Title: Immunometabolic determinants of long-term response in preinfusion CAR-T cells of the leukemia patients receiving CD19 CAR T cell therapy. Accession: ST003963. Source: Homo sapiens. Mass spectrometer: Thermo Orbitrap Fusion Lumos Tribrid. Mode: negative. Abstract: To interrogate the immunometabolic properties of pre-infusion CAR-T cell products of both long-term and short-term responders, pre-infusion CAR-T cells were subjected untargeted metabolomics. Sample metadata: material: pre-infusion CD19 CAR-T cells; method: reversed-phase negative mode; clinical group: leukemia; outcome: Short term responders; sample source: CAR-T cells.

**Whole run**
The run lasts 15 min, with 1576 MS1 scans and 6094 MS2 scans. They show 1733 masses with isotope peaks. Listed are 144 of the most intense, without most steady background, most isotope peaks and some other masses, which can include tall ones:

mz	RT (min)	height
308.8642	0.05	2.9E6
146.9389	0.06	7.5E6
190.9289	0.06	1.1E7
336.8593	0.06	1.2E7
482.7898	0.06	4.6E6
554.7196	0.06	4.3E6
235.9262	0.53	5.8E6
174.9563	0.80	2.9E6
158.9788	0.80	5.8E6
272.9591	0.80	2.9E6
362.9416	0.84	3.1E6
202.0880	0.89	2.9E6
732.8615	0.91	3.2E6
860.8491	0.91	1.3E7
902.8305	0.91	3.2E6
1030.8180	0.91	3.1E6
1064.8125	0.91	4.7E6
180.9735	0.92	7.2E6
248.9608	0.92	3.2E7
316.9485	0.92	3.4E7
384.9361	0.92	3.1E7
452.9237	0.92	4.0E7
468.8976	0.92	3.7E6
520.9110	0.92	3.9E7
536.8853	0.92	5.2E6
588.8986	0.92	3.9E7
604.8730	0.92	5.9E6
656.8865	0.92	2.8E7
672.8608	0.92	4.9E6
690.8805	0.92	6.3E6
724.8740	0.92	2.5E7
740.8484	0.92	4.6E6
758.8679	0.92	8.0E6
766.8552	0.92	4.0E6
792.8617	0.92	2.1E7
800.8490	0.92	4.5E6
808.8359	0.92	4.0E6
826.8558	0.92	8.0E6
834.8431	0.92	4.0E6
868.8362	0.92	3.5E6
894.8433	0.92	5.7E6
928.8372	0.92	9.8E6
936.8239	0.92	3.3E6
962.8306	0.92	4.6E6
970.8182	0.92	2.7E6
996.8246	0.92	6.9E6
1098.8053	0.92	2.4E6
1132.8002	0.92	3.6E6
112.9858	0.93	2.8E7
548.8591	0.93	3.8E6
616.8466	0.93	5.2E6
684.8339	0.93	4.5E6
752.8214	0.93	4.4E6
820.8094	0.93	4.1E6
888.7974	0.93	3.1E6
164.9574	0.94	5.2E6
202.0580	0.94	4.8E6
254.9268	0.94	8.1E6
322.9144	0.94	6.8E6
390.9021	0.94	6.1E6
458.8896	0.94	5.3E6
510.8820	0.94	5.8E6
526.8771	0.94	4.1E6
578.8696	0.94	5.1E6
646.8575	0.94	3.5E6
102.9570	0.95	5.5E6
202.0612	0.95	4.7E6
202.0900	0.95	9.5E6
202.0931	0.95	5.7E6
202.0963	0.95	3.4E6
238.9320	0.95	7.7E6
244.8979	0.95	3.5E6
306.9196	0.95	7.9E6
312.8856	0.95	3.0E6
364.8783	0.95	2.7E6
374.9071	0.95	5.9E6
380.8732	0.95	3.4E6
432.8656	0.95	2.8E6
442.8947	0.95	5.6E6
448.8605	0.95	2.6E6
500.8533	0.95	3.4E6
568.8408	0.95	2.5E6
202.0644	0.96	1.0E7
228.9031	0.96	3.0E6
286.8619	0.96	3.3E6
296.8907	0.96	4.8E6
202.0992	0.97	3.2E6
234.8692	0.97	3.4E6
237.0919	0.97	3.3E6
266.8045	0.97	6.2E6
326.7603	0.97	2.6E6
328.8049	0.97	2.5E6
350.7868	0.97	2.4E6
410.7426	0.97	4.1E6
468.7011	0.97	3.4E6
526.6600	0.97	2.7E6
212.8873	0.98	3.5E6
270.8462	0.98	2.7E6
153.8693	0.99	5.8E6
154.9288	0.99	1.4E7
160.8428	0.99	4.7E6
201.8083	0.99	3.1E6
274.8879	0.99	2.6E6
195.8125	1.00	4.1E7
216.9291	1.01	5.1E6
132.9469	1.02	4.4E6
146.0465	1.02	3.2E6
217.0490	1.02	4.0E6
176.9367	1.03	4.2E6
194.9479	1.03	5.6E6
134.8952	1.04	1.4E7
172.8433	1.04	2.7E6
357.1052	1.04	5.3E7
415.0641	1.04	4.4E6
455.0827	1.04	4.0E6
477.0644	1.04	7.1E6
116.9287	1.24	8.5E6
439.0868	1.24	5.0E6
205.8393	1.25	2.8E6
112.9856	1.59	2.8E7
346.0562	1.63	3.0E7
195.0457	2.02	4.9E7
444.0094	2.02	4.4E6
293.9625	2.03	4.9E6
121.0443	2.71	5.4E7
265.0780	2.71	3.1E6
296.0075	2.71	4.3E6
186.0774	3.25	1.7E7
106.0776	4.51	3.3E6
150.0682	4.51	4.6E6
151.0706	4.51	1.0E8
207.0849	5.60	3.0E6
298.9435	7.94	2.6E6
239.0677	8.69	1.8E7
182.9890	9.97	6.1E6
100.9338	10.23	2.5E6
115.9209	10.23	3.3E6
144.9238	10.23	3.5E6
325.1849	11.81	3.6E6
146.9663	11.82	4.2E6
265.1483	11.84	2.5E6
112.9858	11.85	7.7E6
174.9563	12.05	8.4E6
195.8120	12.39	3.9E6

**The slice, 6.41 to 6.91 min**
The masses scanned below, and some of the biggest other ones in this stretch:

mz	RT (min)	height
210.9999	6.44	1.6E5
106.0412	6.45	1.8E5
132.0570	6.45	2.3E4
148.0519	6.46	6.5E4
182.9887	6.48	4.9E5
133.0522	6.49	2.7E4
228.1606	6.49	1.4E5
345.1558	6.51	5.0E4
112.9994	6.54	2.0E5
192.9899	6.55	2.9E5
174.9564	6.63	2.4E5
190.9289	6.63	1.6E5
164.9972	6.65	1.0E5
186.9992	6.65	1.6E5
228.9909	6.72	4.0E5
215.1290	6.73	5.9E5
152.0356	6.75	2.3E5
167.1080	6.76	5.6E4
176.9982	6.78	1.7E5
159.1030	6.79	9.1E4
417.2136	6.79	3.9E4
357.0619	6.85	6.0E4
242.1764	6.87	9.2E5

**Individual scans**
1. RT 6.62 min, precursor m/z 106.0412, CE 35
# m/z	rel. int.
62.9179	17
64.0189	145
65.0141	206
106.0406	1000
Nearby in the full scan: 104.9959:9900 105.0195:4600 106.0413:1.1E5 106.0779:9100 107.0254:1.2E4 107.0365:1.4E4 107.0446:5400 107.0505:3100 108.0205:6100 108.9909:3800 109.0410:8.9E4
C5H4N3-; most likely C5H5N3 as [M-H]-. No structure assigned. This scan alone may not settle the call. (p = 0.92).
Fragment ions:
- 64.0189 = C4H2N- (loss of CH2N2)
- 65.0141 = C3HN2- (loss of C2H3N)
- 106.0406 = C5H4N3- precursor

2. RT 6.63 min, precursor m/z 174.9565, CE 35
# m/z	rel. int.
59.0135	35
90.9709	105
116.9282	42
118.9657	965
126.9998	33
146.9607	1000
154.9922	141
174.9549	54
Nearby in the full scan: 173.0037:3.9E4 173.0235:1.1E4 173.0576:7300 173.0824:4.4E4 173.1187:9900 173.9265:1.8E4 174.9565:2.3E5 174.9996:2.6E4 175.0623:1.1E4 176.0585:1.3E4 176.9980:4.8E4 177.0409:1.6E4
Likely calcium adduct ion: CaC3H3O6-. (p = 0.89)

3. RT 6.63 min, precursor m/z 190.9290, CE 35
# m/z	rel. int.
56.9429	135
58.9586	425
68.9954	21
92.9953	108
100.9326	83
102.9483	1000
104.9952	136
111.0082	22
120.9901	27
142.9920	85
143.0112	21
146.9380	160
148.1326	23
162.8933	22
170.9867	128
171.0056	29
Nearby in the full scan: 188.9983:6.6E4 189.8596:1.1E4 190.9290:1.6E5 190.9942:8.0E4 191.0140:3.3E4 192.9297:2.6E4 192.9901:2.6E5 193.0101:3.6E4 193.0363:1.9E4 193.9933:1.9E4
Likely inorganic or metal-containing ion. (p = 0.80)

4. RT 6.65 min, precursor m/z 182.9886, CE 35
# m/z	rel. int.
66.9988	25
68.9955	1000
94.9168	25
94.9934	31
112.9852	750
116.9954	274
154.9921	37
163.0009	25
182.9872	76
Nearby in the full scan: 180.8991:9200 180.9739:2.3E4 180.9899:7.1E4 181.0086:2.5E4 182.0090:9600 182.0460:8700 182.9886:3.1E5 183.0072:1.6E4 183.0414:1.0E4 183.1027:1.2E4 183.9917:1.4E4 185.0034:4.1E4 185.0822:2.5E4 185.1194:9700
Tentative composition C3HF6O2-. This spectrum alone may not be enough to confirm it. (p = 0.77).
Fragment ions:
- 68.9955 = CF3-
- 112.9852 = C2F3O2- (loss of CHF3)
- 182.9872 = C3HF6O2- precursor

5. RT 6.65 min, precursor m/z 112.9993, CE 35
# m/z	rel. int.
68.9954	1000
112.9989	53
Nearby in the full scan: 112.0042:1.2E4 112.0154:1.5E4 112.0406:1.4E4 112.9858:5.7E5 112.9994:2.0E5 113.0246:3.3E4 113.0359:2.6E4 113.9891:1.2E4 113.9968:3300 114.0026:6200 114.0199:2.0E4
Composition C3HN2O3-; not identified further. Much of the strong signal is not assigned to this ion. The spectrum may be mixed.

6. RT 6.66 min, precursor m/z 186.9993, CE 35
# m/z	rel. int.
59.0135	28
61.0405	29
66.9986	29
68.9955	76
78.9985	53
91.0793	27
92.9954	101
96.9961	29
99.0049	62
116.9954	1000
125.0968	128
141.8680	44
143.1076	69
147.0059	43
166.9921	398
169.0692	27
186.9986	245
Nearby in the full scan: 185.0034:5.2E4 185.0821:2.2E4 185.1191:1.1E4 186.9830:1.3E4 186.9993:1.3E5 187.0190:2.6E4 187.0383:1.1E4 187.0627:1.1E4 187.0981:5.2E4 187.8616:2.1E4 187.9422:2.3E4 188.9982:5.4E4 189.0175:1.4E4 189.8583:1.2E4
C6HF6-; most likely C6H2F6 as [M-H]-. No structure assigned. (p = 0.77).
Candidates for C6H2F6 [M-H]-, with the chance of each:
- 0.12 FC(F)(F)C#CC=CC(F)(F)F (in silico)
- 0.88 none of these
Fragment ions:
- 68.9955 = CF3-
- 92.9954 = C3F3- (loss of C3HF3)
- 99.0049 = C5HF2- (loss of CF4)
- 116.9954 = C5F3- (loss of CHF3)
- 166.9921 = C6F5- (loss of HF)
- 186.9986 = C6HF6- precursor

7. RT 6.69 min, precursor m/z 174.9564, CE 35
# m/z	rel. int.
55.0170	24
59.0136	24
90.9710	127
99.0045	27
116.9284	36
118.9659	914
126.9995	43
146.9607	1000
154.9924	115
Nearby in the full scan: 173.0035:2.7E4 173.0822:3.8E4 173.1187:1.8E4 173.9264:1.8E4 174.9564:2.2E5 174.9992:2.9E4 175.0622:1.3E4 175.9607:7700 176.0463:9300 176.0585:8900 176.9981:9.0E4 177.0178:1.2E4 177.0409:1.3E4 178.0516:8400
Likely calcium adduct ion: CaC3H3O6-. (p = 0.89)

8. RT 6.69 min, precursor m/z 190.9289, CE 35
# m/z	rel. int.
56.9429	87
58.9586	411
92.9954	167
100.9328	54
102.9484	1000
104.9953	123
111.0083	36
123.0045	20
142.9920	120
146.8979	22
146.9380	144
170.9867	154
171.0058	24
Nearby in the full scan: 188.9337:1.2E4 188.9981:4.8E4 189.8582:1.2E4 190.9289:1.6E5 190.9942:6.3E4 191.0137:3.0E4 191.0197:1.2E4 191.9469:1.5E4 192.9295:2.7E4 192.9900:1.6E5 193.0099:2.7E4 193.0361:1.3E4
Likely inorganic or metal-containing ion. (p = 0.80)

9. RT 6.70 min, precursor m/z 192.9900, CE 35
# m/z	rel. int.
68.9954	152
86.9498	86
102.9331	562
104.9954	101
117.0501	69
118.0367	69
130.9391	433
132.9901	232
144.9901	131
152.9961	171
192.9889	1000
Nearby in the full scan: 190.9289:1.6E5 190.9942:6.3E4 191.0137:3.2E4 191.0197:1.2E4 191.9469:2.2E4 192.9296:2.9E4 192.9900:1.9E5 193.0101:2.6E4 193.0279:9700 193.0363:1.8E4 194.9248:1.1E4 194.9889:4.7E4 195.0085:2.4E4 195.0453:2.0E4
Likely inorganic or metal-containing ion. This scan alone may not settle the call. (p = 0.78)

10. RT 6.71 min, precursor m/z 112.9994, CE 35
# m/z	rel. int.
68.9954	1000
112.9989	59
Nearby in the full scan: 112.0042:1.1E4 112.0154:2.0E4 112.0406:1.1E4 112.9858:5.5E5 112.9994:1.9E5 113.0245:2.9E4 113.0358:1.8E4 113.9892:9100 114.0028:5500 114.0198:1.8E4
Composition C3HN2O3-; not identified further. Much of the strong signal is not assigned to this ion. The spectrum may be mixed.

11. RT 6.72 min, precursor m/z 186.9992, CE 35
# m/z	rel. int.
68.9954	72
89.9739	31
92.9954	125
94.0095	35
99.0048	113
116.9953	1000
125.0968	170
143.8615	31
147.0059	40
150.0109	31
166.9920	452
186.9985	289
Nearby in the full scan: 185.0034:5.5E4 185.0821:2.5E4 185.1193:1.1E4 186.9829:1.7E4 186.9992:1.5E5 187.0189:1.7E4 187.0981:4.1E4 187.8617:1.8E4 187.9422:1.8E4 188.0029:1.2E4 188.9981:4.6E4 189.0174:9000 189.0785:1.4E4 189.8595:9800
C6HF6-; most likely C6H2F6 as [M-H]-. No structure assigned. (p = 0.78).
Candidates for C6H2F6 [M-H]-, with the chance of each:
- 0.12 FC(F)(F)C#CC=CC(F)(F)F (in silico)
- 0.88 none of these
Fragment ions:
- 68.9954 = CF3-
- 92.9954 = C3F3- (loss of C3HF3)
- 99.0048 = C5HF2- (loss of CF4)
- 116.9953 = C5F3- (loss of CHF3)
- 166.9920 = C6F5- (loss of HF)
- 186.9985 = C6HF6- precursor

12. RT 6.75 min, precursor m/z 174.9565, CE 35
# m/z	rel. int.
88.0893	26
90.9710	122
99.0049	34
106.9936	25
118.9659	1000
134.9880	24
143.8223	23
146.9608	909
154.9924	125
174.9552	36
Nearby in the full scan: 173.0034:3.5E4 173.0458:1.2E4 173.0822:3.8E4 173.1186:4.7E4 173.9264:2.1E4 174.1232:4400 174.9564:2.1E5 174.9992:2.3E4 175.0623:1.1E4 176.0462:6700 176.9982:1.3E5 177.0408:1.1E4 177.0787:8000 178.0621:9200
Likely calcium adduct ion: CaC3H3O6-. (p = 0.89)

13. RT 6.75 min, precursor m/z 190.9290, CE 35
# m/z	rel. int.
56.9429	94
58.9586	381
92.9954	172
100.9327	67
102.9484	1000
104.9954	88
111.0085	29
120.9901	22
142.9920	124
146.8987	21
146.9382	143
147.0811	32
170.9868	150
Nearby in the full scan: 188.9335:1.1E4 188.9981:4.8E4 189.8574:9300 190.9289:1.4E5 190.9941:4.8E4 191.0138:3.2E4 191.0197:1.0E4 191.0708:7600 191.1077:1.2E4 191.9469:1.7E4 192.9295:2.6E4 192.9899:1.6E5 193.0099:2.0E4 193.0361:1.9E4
Likely inorganic or metal-containing ion. (p = 0.80)

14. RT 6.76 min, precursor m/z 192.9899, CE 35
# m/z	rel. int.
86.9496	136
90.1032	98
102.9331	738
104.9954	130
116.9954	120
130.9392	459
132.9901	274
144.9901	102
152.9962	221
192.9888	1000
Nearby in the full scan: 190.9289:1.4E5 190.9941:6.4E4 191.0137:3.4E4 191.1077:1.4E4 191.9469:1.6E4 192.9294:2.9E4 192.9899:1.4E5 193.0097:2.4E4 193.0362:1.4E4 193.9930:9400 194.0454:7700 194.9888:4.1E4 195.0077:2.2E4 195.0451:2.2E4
Likely inorganic or metal-containing ion. This scan alone may not settle the call. (p = 0.78)

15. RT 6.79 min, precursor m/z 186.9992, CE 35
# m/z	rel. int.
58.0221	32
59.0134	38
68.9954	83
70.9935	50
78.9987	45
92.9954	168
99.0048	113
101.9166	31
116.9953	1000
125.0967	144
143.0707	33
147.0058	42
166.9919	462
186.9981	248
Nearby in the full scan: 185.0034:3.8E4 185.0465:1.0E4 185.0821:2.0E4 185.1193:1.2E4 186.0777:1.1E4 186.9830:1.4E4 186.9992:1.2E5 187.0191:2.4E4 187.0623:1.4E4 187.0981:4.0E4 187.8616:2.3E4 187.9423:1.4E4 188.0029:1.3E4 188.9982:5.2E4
C6HF6-; most likely C6H2F6 as [M-H]-. No structure assigned. (p = 0.77).
Candidates for C6H2F6 [M-H]-, with the chance of each:
- 0.12 FC(F)(F)C#CC=CC(F)(F)F (in silico)
- 0.88 none of these
Fragment ions:
- 68.9954 = CF3-
- 92.9954 = C3F3- (loss of C3HF3)
- 99.0048 = C5HF2- (loss of CF4)
- 116.9953 = C5F3- (loss of CHF3)
- 166.9919 = C6F5- (loss of HF)
- 186.9981 = C6HF6- precursor

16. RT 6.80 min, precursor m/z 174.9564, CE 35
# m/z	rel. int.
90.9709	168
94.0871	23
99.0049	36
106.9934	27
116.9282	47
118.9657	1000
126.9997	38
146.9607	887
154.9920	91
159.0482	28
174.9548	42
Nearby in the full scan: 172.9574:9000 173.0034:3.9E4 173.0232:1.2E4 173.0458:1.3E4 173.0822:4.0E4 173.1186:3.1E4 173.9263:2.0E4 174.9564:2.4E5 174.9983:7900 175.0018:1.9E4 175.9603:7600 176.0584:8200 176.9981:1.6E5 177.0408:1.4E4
Likely calcium adduct ion: CaC3H3O6-. (p = 0.89)

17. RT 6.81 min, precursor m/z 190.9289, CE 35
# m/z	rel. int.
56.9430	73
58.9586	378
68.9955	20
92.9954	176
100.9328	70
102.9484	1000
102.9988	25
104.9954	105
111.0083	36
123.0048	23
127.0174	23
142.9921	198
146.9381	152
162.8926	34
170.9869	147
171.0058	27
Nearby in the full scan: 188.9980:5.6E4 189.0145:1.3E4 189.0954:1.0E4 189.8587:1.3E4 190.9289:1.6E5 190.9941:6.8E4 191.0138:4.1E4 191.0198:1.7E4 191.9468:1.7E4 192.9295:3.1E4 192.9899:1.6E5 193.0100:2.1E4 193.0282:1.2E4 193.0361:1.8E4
Likely inorganic or metal-containing ion. (p = 0.80)

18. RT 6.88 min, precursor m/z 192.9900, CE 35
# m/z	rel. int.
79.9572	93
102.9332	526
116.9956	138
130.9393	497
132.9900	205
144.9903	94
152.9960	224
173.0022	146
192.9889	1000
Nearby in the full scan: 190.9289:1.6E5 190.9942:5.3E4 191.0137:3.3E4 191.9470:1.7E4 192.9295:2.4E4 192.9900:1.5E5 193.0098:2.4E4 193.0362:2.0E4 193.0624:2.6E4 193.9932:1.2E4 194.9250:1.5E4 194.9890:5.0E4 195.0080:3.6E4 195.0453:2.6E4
Likely inorganic or metal-containing ion. This scan alone may not settle the call. (p = 0.78)

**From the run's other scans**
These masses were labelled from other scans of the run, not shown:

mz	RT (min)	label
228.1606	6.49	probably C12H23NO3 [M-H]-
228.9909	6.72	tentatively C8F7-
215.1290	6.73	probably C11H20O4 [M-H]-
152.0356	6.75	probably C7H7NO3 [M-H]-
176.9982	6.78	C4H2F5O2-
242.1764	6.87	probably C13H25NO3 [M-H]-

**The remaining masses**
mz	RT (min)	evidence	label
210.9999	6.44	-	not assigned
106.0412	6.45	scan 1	probably C5H5N3 [M-H]-
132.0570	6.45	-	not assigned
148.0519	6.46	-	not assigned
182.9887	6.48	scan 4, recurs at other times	tentatively C3HF6O2- (perhaps background, or a peak's tail)
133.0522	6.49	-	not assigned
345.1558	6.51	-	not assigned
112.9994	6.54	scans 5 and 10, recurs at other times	probably C3HN2O3- (the spectrum may be mixed) (perhaps background, or a peak's tail)
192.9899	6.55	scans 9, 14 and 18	probably an inorganic or metal-containing ion
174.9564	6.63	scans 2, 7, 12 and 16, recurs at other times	probably a calcium adduct ion (perhaps background, or a peak's tail)
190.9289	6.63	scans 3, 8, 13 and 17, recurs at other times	probably an inorganic or metal-containing ion (perhaps background, or a peak's tail)
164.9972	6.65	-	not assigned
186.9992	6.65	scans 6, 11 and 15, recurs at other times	probably C6H2F6 [M-H]- (perhaps background, or a peak's tail)
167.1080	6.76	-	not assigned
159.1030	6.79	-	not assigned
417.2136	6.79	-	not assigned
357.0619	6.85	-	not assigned